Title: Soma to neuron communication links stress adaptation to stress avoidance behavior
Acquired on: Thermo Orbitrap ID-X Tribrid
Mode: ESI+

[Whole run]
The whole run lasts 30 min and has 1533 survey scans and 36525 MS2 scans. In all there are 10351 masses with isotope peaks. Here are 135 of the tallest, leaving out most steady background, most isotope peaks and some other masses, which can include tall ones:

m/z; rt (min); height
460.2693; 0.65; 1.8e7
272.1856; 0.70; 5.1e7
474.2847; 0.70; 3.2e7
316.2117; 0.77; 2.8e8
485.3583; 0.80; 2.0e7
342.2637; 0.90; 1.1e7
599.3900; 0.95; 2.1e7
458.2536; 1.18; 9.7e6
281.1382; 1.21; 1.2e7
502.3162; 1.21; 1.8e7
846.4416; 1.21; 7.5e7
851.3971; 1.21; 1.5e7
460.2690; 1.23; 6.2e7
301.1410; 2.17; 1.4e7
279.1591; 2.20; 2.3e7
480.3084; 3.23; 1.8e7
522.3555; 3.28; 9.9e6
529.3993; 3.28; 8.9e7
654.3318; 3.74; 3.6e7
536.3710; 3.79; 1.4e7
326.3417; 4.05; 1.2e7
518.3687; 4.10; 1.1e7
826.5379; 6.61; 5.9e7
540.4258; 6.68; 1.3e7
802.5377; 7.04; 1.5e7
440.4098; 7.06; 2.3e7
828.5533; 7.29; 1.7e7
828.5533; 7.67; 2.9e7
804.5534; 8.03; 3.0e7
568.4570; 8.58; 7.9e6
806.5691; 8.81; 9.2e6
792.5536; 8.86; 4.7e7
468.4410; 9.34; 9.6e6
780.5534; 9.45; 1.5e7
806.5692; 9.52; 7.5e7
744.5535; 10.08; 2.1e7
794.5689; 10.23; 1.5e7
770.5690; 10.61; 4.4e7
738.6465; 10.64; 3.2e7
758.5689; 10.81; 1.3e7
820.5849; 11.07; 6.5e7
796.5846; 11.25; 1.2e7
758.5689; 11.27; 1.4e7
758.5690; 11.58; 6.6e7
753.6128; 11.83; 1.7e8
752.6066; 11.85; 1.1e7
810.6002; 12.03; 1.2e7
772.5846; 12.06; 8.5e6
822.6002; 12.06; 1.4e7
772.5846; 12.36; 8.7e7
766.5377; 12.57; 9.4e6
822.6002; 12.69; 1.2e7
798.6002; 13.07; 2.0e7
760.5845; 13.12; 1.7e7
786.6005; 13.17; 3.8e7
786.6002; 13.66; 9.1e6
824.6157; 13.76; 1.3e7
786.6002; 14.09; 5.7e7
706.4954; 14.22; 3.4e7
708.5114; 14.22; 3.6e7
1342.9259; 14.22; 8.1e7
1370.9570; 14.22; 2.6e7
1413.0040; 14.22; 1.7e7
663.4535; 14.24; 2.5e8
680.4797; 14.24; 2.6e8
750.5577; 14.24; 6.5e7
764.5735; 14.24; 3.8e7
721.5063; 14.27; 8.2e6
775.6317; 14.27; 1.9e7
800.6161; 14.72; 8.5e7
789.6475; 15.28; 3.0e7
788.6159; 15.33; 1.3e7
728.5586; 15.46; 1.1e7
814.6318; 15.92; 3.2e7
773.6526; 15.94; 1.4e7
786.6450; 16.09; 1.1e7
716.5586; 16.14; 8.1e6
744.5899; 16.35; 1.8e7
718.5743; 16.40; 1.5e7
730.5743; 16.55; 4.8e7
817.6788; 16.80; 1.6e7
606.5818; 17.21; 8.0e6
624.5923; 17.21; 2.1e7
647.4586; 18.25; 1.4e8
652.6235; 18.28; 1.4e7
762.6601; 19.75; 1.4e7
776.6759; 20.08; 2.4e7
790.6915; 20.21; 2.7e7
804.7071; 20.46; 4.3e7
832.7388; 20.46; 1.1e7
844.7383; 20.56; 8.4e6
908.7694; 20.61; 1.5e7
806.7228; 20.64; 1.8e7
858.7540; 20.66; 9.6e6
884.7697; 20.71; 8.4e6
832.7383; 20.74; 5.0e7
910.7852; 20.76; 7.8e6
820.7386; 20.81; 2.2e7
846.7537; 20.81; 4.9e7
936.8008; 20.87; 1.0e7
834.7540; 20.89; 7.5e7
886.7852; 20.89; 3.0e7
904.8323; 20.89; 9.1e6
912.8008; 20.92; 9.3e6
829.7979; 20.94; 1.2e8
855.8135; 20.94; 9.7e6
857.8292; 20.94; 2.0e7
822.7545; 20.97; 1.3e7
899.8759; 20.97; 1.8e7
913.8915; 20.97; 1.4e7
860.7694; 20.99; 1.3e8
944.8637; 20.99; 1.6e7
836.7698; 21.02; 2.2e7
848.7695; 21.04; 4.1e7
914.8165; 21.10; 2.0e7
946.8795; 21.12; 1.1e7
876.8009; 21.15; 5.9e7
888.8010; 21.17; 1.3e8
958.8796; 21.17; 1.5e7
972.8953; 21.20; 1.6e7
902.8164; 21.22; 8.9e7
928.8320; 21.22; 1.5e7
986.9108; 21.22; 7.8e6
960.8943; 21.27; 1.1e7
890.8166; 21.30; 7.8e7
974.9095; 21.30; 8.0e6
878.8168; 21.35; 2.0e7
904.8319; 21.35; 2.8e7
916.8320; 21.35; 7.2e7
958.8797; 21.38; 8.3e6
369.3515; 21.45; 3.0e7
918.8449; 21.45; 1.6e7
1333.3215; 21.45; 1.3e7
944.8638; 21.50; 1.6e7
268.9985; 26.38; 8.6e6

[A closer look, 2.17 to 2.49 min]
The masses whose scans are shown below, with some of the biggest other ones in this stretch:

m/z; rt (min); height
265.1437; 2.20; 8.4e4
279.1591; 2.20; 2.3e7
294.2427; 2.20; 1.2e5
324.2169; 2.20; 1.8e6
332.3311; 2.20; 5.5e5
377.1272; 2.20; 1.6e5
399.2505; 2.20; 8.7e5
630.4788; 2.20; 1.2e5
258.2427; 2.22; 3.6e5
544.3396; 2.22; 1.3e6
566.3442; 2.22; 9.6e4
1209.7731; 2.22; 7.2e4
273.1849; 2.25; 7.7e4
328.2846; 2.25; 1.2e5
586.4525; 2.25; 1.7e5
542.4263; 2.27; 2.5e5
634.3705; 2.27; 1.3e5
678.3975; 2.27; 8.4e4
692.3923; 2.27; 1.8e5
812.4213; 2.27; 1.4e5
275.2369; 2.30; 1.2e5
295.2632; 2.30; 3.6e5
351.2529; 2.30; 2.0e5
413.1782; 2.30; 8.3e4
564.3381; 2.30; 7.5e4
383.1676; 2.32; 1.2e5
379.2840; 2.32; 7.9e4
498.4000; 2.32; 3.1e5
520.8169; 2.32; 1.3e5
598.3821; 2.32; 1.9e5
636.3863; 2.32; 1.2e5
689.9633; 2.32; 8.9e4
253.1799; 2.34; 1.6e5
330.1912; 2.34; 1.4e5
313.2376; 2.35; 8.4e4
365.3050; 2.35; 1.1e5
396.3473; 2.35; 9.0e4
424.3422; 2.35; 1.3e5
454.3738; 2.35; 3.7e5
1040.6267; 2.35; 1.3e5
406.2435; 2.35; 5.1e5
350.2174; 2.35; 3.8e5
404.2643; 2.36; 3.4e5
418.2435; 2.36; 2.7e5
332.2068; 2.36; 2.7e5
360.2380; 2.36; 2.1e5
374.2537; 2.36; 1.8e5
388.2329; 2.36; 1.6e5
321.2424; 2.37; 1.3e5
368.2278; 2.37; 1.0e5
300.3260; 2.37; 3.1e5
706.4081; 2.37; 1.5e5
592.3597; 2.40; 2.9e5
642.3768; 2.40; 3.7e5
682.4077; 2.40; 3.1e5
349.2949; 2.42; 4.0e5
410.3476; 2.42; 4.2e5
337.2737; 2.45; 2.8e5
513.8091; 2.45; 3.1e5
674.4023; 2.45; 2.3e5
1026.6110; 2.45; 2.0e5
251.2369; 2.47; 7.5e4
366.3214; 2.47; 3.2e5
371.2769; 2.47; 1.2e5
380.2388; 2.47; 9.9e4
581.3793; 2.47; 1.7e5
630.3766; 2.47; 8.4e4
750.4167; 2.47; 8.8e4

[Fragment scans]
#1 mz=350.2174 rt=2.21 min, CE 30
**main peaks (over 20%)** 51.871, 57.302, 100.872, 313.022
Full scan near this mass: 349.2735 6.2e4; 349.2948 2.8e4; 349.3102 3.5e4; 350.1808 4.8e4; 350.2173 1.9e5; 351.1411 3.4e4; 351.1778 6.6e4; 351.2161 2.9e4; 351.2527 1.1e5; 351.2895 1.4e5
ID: Composition C16H32NO7+; not identified further. This scan alone may not settle the call. Much of the strong signal is not assigned to this ion.

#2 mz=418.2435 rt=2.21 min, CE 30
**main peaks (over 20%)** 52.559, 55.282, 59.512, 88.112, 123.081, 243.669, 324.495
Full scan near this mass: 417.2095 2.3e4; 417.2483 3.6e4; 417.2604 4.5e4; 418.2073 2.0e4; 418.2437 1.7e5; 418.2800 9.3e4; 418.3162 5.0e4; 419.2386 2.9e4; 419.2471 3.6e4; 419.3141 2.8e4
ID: Tentative composition C20H36NO8+. This scan alone may not settle the call. Much of the strong signal is not assigned to this ion.

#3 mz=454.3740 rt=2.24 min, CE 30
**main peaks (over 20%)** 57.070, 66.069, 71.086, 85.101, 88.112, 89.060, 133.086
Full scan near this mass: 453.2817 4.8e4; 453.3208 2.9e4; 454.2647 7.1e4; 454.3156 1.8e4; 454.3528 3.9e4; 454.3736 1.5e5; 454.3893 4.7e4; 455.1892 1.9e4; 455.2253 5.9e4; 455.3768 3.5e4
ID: Composition C23H52NO7+; not identified further. Class: Organooxygen compounds.
Fragment ions: 133.086 C6H13O3+; 89.060 C4H9O2+; 85.101 C6H13+; 71.086 C5H11+; 57.070 C4H9+

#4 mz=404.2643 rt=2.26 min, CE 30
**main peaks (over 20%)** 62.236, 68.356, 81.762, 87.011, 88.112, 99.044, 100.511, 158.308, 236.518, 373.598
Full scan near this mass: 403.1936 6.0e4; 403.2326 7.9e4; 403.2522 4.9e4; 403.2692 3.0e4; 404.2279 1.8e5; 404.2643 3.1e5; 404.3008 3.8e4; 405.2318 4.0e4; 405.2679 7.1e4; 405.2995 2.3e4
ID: Tentative composition C20H38NO7+. This scan alone may not settle the call. Much of the strong signal is not assigned to this ion.

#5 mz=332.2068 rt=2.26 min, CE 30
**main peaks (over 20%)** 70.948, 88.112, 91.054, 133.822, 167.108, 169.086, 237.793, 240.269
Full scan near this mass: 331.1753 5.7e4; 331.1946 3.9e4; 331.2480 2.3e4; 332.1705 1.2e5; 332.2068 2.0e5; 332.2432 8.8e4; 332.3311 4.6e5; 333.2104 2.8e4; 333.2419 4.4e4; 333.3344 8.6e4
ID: Tentative composition C16H30NO6+. This scan alone may not settle the call. The spectrum may be mixed.

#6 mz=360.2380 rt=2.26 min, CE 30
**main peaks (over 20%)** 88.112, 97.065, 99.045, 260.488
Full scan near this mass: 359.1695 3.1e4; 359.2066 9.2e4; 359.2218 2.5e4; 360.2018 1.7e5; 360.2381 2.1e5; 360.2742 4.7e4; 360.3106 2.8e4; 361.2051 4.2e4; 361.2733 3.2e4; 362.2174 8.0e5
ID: Composition C18H34NO6+; not identified further. The spectrum may be mixed.
Fragment ions: 99.045 C5H7O2+; 97.065 C6H9O+; 88.112 C5H14N+

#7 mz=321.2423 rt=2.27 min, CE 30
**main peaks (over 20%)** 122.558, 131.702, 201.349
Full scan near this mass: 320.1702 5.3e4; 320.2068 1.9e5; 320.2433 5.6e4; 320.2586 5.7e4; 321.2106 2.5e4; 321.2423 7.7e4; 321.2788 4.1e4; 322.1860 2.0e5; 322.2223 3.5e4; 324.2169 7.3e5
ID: Composition C20H33O3+; not identified further. This scan alone may not settle the call. Much of the strong signal is not assigned to this ion. The spectrum may be mixed.

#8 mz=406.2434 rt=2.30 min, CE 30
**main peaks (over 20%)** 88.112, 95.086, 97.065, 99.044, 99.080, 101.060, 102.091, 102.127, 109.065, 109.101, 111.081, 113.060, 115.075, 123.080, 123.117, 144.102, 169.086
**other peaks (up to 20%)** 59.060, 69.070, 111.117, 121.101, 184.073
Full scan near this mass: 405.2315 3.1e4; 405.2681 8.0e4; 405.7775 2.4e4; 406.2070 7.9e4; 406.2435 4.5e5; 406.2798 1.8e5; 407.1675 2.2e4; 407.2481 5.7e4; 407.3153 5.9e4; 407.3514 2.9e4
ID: Tentative composition C19H36NO8+.
Fragment ions: 169.086 C9H13O3+; 123.117 C9H15+; 123.080 C8H11O+; 121.101 C9H13+; 115.075 C6H11O2+; 113.060 C6H9O2+; 111.117 C8H15+; 111.081 C7H11O+; 109.101 C8H13+; 109.065 C7H9O+; 101.060 C5H9O2+; 99.080 C6H11O+; 99.044 C5H7O2+; 97.065 C6H9O+; 95.086 C7H11+; 69.070 C5H9+

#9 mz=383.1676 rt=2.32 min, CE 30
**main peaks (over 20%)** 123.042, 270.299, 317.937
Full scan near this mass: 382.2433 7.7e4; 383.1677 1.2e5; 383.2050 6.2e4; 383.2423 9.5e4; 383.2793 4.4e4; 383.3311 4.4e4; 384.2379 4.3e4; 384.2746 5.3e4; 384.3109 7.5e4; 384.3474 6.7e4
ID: Composition C17H28NaO8+; not identified further. This ion alone may not settle the call. The spectrum may be mixed.

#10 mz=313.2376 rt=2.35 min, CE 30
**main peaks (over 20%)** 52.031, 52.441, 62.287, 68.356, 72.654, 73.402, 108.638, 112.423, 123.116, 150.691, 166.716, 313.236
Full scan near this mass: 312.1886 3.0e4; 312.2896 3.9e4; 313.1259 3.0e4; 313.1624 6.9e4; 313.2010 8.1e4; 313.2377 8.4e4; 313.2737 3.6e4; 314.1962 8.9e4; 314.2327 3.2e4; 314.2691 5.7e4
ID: Tentative composition C18H33O4+. This scan alone may not settle the call. Much of the strong signal is not assigned to this ion. The spectrum may be mixed.

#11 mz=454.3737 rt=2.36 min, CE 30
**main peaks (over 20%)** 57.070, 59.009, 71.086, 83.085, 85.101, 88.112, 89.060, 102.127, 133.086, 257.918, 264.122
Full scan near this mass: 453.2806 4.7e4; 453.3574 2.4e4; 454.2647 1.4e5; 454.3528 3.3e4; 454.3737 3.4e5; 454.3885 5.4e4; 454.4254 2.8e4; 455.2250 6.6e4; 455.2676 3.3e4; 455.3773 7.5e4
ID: Tentative composition C23H52NO7+.
Fragment ions: 133.086 C6H13O3+; 89.060 C4H9O2+; 85.101 C6H13+; 83.085 C6H11+; 71.086 C5H11+; 57.070 C4H9+

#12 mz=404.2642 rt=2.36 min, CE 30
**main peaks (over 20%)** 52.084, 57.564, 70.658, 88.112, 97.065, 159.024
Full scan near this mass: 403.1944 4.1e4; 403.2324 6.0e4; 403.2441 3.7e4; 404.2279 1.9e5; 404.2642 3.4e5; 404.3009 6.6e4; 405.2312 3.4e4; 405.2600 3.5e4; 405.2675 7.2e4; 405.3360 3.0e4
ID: Tentative composition C20H38NO7+. This scan alone may not settle the call.
Fragment ions: 97.065 C6H9O+; 88.112 C5H14N+

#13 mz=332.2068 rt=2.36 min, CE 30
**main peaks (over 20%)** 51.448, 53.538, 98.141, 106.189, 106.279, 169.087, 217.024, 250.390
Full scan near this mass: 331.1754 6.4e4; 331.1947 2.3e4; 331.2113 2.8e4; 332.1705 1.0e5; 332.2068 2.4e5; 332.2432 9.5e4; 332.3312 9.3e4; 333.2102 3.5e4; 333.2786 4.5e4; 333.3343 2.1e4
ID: Tentative composition C16H30NO6+. This scan alone may not settle the call. Much of the strong signal is not assigned to this ion. The spectrum may be mixed.

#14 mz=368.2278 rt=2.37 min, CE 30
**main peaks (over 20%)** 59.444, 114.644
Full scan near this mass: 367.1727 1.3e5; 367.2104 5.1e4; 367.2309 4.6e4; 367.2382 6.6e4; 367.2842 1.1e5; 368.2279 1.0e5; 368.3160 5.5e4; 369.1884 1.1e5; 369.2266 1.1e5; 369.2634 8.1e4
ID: Tentative composition C16H34NO8+. This ion alone may not settle the call. Much of the strong signal is not assigned to this ion. The spectrum may be mixed.

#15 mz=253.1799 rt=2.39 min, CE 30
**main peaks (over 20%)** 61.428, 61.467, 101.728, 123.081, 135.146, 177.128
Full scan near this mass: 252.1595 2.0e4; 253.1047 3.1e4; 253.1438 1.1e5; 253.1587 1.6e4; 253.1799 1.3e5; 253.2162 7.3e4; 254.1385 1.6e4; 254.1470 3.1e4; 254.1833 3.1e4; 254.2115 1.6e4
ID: Tentative composition C15H25O3+. Much of the strong signal is not assigned to this ion. The spectrum may be mixed.

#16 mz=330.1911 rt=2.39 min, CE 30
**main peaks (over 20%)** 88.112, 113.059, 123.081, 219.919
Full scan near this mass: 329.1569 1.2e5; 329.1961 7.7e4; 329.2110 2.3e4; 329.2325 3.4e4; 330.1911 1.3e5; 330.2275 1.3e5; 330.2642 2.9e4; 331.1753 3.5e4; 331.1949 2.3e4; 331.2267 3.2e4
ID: Tentative composition C16H28NO6+. The spectrum may be mixed.
Fragment ions: 123.081 C8H11O+; 113.059 C6H9O2+; 88.112 C5H14N+

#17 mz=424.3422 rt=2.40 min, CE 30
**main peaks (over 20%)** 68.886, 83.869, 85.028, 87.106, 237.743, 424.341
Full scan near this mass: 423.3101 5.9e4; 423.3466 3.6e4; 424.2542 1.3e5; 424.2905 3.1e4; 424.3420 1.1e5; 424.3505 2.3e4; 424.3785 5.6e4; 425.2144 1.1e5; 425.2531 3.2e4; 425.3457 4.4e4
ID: Composition C25H46NO4+; not identified further. This scan alone may not settle the call. Much of the strong signal is not assigned to this ion. The spectrum may be mixed.

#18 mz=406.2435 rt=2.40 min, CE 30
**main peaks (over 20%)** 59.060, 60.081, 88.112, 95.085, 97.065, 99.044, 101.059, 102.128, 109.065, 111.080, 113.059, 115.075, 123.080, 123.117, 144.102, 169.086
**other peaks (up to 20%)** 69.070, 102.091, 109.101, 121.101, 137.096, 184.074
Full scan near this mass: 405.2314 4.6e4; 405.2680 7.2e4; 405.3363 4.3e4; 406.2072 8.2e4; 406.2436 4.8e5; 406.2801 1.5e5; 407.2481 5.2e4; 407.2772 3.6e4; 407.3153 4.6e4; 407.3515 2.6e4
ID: Tentative composition C19H36NO8+.
Fragment ions: 169.086 C9H13O3+; 137.096 C9H13O+; 123.117 C9H15+; 123.080 C8H11O+; 121.101 C9H13+; 115.075 C6H11O2+; 113.059 C6H9O2+; 111.080 C7H11O+; 109.101 C8H13+; 109.065 C7H9O+; 101.059 C5H9O2+; 99.044 C5H7O2+; 97.065 C6H9O+; 95.085 C7H11+; 69.070 C5H9+

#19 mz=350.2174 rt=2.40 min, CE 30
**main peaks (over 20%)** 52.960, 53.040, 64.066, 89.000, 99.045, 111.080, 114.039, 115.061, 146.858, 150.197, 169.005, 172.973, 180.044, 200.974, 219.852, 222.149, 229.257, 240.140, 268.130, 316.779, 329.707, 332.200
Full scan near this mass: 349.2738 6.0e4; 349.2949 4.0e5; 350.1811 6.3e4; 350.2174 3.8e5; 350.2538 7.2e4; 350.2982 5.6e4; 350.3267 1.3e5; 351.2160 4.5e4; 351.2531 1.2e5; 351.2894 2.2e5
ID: Composition C16H32NO7+; not identified further. This scan alone may not settle the call. Much of the strong signal is not assigned to this ion.

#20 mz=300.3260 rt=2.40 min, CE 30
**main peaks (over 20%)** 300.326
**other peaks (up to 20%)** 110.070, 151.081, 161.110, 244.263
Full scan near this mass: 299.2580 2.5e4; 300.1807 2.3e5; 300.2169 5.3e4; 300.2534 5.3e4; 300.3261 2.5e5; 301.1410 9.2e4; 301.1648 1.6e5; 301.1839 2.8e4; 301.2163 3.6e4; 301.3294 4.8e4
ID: Composition C19H42NO+; not identified further. The spectrum may be mixed.

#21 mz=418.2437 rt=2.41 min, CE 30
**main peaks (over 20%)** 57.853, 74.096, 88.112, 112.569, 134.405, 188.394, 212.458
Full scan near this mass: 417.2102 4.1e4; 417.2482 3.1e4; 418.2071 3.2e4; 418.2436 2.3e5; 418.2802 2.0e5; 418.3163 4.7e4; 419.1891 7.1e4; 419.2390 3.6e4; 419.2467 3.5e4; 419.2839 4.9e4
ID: Tentative composition C20H36NO8+. This scan alone may not settle the call. Much of the strong signal is not assigned to this ion. The spectrum may be mixed.

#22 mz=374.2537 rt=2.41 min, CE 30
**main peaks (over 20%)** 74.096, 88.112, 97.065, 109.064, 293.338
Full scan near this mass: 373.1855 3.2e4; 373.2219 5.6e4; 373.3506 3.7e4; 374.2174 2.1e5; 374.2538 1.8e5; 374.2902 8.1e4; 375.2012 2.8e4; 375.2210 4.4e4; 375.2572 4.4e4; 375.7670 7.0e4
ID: Composition C19H36NO6+; not identified further.
Fragment ions: 109.064 C7H9O+; 97.065 C6H9O+; 88.112 C5H14N+; 74.096 C4H12N+

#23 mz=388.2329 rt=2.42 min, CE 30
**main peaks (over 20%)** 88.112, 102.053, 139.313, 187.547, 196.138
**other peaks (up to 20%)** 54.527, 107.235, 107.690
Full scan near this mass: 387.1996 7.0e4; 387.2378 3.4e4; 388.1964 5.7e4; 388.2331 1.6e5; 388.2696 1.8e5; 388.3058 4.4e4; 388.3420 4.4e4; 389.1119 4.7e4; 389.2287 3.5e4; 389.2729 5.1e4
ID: Tentative composition C19H34NO7+. This ion alone may not settle the call. Much of the strong signal is not assigned to this ion. The spectrum may be mixed.

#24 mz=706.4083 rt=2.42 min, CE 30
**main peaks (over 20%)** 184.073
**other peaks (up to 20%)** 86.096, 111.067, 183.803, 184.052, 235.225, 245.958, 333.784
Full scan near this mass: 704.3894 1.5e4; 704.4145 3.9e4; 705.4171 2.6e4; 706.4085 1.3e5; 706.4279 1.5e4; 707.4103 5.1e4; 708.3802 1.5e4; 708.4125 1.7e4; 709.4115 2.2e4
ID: Tentative composition C38H61NO9P+. This ion alone may not settle the call.
Fragment ions: 184.073 C5H15NO4P+

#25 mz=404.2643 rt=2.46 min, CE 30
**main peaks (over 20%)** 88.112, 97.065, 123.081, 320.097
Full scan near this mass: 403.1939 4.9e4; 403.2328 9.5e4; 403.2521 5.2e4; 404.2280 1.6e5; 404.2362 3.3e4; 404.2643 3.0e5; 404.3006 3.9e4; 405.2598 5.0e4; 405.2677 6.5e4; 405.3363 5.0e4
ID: Composition C20H38NO7+; not identified further.
Fragment ions: 123.081 C8H11O+; 97.065 C6H9O+; 88.112 C5H14N+

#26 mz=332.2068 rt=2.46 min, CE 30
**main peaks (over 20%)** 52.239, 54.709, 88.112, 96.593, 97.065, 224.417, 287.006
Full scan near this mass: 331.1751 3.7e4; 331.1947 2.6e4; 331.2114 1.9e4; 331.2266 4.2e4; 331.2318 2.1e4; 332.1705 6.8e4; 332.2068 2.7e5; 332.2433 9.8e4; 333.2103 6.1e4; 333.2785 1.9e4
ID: Tentative composition C16H30NO6+. This scan alone may not settle the call. Much of the strong signal is not assigned to this ion.

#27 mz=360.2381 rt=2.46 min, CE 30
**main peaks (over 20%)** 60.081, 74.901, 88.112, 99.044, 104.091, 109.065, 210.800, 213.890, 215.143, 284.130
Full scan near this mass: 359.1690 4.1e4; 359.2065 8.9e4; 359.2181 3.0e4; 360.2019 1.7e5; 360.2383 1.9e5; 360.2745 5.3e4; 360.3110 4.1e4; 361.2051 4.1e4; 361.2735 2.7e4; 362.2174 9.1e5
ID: Tentative composition C18H34NO6+. This scan alone may not settle the call. The spectrum may be mixed.
Fragment ions: 215.143 C15H19O+; 109.065 C7H9O+; 99.044 C5H7O2+; 88.112 C5H14N+; 60.081 C3H10N+

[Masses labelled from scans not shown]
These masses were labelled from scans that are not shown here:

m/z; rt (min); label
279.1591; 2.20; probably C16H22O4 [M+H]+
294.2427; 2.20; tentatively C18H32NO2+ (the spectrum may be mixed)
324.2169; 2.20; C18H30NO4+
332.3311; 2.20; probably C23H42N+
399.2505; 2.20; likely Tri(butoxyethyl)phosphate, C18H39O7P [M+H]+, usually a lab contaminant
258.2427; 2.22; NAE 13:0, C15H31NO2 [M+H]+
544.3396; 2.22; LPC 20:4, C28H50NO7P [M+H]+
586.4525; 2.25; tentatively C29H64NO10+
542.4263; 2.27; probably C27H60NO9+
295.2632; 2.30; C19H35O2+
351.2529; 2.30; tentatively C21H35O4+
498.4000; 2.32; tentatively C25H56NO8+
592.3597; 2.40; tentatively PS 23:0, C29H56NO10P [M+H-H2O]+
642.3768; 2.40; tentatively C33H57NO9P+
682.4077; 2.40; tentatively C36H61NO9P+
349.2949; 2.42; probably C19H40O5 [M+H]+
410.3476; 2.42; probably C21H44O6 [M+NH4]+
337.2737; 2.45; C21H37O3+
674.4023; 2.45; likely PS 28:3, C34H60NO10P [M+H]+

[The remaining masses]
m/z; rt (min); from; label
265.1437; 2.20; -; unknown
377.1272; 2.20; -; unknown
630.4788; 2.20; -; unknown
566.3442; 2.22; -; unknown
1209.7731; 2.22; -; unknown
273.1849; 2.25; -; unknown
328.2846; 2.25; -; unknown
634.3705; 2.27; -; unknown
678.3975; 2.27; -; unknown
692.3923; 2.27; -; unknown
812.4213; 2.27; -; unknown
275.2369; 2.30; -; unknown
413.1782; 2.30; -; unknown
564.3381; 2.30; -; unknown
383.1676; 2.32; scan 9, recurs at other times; probably C17H28NaO8+ (the spectrum may be mixed) (perhaps background, or a peak's tail)
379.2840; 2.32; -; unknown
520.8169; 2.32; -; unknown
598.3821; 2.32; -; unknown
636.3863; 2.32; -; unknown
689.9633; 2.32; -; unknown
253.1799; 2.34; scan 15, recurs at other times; tentatively C15H25O3+ (the spectrum may be mixed) (perhaps background, or a peak's tail)
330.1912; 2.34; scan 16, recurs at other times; tentatively C16H28NO6+ (the spectrum may be mixed) (perhaps background, or a peak's tail)
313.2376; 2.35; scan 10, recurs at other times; tentatively C18H33O4+ (the spectrum may be mixed) (perhaps background, or a peak's tail)
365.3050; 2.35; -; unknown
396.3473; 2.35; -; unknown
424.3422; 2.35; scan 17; probably C25H46NO4+ (the spectrum may be mixed)
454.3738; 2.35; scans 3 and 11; C23H52NO7+
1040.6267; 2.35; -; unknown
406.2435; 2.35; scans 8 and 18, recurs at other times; tentatively C19H36NO8+ (perhaps background, or a peak's tail)
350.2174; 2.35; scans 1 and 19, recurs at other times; probably C16H32NO7+ (the spectrum may be mixed) (perhaps background, or a peak's tail)
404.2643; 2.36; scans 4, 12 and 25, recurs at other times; tentatively C20H38NO7+ (the spectrum may be mixed) (perhaps background, or a peak's tail)
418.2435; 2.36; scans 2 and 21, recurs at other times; tentatively C20H36NO8+ (the spectrum may be mixed) (perhaps background, or a peak's tail)
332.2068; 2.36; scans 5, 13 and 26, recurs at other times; tentatively C16H30NO6+ (the spectrum may be mixed) (perhaps background, or a peak's tail)
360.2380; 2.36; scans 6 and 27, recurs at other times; C18H34NO6+ (the spectrum may be mixed) (perhaps background, or a peak's tail)
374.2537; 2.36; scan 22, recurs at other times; C19H36NO6+ (perhaps background, or a peak's tail)
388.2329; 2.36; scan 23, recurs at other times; tentatively C19H34NO7+ (the spectrum may be mixed) (perhaps background, or a peak's tail)
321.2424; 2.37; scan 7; probably C20H33O3+ (the spectrum may be mixed)
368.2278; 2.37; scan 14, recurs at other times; tentatively C16H34NO8+ (the spectrum may be mixed) (perhaps background, or a peak's tail)
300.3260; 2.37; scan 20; probably C19H42NO+ (the spectrum may be mixed)
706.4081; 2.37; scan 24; tentatively C38H61NO9P+
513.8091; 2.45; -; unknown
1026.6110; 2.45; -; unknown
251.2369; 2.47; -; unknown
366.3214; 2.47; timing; probably [M+NH4]+ of the molecule that gives 349.2949 (C19H40O5)
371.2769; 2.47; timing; probably [M+Na]+ of the molecule that gives 349.2949 (C19H40O5)
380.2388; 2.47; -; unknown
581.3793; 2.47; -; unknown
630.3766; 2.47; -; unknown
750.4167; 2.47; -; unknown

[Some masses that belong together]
- At 2.42 min, 3 masses probably come from one molecule, C19H40O5: 349.2949 [M+H]+, 371.2769 [M+Na]+ and 366.3214 [M+NH4]+.